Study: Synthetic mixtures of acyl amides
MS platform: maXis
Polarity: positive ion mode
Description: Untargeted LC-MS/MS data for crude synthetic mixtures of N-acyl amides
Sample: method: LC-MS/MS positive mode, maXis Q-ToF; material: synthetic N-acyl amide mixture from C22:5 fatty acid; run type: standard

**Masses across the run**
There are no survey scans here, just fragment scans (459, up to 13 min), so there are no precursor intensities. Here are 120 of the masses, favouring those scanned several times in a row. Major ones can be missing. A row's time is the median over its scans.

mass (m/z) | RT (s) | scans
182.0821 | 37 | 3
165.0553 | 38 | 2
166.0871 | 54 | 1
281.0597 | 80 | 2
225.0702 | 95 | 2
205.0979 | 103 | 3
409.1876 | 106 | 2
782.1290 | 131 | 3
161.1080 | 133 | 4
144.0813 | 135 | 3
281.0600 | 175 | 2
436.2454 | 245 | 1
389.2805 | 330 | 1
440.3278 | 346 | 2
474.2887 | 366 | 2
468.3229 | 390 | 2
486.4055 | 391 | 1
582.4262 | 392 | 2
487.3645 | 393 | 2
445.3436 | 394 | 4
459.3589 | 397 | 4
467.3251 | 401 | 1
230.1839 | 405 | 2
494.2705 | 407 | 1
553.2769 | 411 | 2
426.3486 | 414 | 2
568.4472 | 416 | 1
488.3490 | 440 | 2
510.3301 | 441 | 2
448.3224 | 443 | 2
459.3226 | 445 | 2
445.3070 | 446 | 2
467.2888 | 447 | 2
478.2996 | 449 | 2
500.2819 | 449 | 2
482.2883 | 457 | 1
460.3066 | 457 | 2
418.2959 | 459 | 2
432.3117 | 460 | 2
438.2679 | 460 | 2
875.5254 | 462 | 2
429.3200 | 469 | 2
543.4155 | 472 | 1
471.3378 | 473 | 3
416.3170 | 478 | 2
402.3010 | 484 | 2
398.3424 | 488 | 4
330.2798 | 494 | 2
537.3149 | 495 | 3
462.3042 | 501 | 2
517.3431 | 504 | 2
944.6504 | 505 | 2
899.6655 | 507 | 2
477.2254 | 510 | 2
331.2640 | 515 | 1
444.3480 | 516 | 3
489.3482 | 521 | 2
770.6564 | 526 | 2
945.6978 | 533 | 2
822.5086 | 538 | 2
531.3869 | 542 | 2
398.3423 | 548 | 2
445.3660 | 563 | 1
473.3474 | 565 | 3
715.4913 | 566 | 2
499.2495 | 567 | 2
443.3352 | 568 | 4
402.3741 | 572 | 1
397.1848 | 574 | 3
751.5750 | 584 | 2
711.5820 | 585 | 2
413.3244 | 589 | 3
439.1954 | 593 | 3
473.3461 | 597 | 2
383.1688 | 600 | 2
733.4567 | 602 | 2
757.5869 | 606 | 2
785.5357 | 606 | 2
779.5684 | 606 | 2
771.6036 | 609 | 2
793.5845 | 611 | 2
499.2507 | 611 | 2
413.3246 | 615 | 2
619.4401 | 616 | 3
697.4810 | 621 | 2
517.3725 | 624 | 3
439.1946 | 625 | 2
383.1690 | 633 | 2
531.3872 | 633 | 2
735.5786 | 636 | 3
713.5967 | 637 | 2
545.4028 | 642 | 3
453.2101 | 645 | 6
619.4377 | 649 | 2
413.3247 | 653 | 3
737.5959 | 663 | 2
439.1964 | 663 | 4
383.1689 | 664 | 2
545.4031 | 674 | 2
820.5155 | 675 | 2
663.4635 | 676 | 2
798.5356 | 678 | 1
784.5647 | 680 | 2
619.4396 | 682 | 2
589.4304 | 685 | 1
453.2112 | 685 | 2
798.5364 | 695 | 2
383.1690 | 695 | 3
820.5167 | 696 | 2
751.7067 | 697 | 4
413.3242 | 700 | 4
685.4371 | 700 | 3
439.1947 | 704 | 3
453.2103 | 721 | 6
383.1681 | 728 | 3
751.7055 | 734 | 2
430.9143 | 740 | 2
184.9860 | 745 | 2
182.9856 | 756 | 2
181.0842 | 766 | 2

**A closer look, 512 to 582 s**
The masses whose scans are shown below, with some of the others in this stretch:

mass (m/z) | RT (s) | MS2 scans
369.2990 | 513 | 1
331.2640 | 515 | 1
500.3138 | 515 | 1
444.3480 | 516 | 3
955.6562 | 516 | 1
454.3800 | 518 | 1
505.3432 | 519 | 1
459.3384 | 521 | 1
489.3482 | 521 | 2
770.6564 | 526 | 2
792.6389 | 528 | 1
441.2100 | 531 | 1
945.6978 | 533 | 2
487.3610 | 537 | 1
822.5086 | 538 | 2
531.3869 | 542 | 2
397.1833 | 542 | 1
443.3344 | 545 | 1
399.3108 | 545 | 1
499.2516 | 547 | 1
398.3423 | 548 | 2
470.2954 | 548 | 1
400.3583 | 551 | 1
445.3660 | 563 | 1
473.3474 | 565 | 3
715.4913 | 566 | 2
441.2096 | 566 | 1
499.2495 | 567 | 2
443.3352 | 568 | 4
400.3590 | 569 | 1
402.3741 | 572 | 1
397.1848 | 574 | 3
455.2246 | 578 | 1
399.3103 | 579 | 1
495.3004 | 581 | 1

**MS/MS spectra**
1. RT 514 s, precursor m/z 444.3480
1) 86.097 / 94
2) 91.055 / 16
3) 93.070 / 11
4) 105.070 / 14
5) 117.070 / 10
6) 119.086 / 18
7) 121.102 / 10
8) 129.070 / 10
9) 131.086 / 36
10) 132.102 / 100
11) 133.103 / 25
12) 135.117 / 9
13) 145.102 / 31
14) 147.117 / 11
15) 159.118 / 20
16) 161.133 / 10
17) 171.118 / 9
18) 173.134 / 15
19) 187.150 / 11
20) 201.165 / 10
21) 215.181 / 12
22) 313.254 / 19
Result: Fragment formulas: 132.102 C6H14NO2+, 86.097 C5H12N+. FA 22:5 amide of leucine, C28H45NO3, [M+H]+ (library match).

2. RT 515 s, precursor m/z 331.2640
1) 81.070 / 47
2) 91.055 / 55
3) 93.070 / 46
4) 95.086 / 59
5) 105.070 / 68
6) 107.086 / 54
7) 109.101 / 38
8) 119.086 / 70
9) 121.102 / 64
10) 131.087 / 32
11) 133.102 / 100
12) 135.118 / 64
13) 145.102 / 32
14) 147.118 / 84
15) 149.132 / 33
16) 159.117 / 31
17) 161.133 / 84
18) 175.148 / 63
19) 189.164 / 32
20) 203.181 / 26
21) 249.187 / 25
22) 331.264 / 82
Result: Peaks explained: 161.133 C12H17+, 133.102 C10H13+. Likely formula C22H34O2 ([M+H]+, ion C22H35O2+). Confidence 0.71.

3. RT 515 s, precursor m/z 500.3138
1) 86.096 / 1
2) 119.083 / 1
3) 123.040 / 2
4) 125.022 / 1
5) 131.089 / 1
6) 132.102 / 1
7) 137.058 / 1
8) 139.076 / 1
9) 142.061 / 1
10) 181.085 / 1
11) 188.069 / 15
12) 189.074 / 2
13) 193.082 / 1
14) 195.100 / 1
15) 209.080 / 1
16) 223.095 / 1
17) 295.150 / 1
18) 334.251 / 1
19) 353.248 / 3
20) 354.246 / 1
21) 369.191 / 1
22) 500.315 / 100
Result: Best ion formula, uncertain: C31H43NNaO3+. Another ion of the same compound would help confirm this. Confidence 0.56.

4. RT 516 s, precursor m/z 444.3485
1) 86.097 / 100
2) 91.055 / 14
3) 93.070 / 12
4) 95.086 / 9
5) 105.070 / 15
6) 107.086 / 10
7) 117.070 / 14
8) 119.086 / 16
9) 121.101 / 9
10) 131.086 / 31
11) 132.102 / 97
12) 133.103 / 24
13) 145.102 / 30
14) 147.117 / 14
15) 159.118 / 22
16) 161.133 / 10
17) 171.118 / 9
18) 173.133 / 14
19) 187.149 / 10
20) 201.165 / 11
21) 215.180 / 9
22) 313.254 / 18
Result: C28H45NO3, seen as [M+H]+: FA 22:5 amide of leucine. Belongs to N-acyl amide.

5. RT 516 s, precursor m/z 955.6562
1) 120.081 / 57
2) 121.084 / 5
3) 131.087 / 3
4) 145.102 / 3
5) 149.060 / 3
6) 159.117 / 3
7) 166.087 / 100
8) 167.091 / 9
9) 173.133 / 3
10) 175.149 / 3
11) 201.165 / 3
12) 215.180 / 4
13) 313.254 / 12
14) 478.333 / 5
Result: Low-mass fragments fit 166.087 C9H12NO2+, 120.081 C8H10N+. Often a marker: 120.081 (phenylalanine immonium); isomers are possible. Formula: undetermined. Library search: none.

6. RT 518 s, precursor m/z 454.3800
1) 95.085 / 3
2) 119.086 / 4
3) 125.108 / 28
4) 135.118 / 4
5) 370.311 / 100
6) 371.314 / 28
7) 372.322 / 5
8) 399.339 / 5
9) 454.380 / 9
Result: Peaks explained: 399.339 C26H43N2O+, 370.311 C25H40NO+, 125.108 C7H13N2+, 119.086 C9H11+. Best ion formula, uncertain: C29H48N3O+. Confidence 0.54.

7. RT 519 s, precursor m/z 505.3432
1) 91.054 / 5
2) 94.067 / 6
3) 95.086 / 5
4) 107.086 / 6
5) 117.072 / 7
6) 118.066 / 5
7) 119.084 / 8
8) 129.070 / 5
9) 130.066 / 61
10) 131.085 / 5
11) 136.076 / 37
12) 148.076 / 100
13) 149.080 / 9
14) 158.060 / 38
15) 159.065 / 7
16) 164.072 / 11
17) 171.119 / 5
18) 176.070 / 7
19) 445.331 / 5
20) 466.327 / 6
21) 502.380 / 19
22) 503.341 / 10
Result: Best ion formula, uncertain: C32H45N2O3+. Confidence 0.76.

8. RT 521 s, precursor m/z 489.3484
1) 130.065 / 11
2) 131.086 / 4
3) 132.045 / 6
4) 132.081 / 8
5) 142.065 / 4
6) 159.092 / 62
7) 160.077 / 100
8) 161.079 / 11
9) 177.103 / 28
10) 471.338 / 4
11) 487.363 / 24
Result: Peaks explained: 160.077 C10H10NO+, 159.092 C10H11N2+. Likely formula C32H44N2O2 ([M+H]+, ion C32H45N2O2+). Confidence 0.88. Class: Indoles and derivatives.

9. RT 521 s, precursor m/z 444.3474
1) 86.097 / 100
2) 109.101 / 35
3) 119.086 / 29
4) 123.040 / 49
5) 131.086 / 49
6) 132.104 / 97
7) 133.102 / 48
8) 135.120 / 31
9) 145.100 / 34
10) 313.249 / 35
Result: Likely formula C28H45NO3 ([M+H]+, ion C28H46NO3+). Confidence 0.85. Class: Carboxylic acids and derivatives.

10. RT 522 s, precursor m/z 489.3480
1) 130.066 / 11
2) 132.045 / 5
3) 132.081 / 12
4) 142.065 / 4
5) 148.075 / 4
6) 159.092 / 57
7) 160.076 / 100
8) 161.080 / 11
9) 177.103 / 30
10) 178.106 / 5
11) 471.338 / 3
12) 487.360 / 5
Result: Assigned ions: 160.076 C10H10NO+, 159.092 C10H11N2+. Likely formula C32H44N2O2 ([M+H]+, ion C32H45N2O2+). Confidence 0.88. Class: Indoles and derivatives.

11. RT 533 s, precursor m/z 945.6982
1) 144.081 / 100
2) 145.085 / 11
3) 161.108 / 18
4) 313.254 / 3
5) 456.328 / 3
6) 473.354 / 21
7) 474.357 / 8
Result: Best ion formula, uncertain: C64H89N4O2+. Another ion of the same compound would help confirm this. Confidence 0.56.

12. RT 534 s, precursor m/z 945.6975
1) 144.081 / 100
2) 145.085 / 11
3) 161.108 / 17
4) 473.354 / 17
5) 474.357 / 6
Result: Best ion formula, uncertain: C64H89N4O2+. Another ion of the same compound would help confirm this. Confidence 0.57.

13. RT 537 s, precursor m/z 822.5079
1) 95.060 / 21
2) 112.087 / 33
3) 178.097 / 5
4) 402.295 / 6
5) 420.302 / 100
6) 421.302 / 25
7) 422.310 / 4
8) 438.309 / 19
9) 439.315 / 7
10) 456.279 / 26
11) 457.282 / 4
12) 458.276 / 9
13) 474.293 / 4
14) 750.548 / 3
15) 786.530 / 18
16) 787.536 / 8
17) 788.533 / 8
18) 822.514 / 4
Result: Low-mass fragments fit 112.087 C5H10N3+, 95.060 C5H7N2+. Formula: undetermined. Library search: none.

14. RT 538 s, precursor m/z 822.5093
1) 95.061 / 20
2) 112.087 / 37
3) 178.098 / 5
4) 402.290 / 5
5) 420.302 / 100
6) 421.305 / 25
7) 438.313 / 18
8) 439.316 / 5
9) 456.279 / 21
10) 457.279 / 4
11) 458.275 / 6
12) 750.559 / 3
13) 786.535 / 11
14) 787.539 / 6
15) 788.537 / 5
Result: Mass differences fit HCl to 786.535. Low-mass fragments fit 112.087 C5H10N3+, 95.061 C5H7N2+. Formula: undetermined. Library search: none.

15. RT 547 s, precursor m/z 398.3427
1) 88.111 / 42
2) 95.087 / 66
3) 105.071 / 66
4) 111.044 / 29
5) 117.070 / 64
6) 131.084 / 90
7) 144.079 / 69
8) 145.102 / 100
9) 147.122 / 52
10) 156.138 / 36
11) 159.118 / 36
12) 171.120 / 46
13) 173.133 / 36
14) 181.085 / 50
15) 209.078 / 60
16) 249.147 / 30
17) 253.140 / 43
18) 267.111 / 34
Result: [M+H]+ of C27H43NO; a weak lead is amylamine-C22:6, CCC=CCC=CCC=CCC=CCC=CCC=CCCC(=O)NCCCCC or something close to it.

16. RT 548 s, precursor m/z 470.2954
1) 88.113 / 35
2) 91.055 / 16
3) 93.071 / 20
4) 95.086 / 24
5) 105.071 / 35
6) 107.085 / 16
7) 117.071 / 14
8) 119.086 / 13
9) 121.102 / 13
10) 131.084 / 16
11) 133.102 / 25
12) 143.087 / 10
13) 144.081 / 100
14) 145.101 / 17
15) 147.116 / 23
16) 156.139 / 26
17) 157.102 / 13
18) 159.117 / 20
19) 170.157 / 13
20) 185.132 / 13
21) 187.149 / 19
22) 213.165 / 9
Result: Low-mass fragments fit 159.117 C12H15+, 156.139 C9H18NO+, 144.081 C10H10N+, 133.102 C10H13+, 95.086 C7H11+. Formula: undetermined. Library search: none.

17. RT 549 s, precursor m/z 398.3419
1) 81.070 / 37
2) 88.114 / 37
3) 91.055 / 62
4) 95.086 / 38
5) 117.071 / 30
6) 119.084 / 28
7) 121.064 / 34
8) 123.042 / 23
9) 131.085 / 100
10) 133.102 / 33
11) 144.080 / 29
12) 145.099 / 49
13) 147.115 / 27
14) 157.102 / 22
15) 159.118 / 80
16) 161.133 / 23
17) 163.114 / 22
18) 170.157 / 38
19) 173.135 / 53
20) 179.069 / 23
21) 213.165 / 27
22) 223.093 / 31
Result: Peaks explained: 159.118 C12H15+, 133.102 C10H13+, 117.071 C9H9+, 95.086 C7H11+, 91.055 C7H7+, 81.070 C6H9+. Ion formula C27H44NO+; adduct and structure open.

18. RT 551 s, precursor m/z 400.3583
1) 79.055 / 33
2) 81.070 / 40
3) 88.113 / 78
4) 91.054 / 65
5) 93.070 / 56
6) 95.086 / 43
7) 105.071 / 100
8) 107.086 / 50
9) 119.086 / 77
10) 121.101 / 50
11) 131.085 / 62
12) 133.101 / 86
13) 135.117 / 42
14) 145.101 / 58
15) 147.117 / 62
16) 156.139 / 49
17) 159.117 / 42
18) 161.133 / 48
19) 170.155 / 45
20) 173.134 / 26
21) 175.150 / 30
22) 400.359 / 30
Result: Lipid *NCCCCC with * = one 22:5 acyl chain (C27H45NO, [M+H]+), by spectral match.

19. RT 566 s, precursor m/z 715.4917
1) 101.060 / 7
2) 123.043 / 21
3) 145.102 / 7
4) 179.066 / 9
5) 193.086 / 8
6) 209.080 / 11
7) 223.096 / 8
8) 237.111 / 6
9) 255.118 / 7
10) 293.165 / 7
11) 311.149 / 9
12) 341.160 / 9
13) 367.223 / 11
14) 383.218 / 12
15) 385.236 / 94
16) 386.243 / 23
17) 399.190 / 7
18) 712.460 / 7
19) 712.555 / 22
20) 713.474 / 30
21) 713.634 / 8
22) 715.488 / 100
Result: Low-mass fragments fit 145.102 C11H13+, 101.060 C5H9O2+. Formula: undetermined. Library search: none.

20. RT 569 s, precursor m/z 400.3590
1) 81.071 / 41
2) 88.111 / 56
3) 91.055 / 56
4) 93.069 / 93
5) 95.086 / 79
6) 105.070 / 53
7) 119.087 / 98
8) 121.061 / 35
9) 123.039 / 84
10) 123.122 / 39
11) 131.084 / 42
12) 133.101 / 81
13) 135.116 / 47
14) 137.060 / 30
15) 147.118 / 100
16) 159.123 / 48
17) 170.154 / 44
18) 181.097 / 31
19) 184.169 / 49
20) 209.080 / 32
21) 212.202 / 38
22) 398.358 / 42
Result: Peaks explained: 147.118 C11H15+, 119.087 C9H11+. [M+H]+ of C27H45NO; a weak lead is amylamine-C22:5, CCC=CCC=CCC=CCC=CCC=CCCCCCC(=O)NCCCCC or something close to it.

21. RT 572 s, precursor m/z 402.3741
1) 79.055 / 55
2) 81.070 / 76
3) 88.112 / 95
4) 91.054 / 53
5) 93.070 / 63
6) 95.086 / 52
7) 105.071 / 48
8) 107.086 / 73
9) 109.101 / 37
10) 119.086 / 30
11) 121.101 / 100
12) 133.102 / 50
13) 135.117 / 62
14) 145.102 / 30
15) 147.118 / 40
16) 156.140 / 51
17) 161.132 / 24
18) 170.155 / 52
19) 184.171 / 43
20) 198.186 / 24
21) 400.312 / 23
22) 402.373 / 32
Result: Ion formula C27H48NO+; adduct and structure open. Confidence 1.00.

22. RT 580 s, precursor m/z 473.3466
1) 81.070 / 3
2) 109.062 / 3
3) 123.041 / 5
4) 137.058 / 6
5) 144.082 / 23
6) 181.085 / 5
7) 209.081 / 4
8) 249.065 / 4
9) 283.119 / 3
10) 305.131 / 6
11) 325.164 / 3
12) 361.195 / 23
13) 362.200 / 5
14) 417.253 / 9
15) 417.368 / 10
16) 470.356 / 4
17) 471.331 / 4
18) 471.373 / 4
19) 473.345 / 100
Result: Low-mass fragments fit 144.082 C10H10N+, 81.070 C6H9+. Formula: undetermined. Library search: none.

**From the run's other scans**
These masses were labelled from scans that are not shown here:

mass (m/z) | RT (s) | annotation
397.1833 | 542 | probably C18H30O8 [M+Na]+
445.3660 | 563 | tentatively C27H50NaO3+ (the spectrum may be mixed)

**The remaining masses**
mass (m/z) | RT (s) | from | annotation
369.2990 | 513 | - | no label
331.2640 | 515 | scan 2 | probably C22H34O2 [M+H]+
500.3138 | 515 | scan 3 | tentatively C31H43NNaO3+
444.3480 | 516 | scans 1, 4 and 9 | putatively FA 22:5 amide of leucine, C28H45NO3 [M+H]+
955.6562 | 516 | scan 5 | no label
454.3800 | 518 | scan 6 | tentatively C29H48N3O+
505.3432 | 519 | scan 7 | tentatively C32H45N2O3+
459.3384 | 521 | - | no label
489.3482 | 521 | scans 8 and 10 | probably C32H44N2O2 [M+H]+
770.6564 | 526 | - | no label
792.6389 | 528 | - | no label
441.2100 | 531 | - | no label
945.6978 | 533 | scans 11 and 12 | tentatively C64H89N4O2+
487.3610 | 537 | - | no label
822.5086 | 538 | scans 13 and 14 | no label
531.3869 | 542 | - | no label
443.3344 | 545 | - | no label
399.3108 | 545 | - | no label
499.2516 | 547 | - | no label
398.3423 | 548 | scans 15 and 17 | tentatively amylamine-C22:6 or an isomer, C27H43NO [M+H]+
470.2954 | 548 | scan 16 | no label
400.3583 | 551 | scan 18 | probably C27H45NO [M+H]+
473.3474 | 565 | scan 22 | no label
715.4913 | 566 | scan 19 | no label
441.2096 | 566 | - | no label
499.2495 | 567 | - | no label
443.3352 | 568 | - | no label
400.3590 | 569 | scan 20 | tentatively amylamine-C22:5 or an isomer, C27H45NO [M+H]+
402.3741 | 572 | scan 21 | C27H48NO+
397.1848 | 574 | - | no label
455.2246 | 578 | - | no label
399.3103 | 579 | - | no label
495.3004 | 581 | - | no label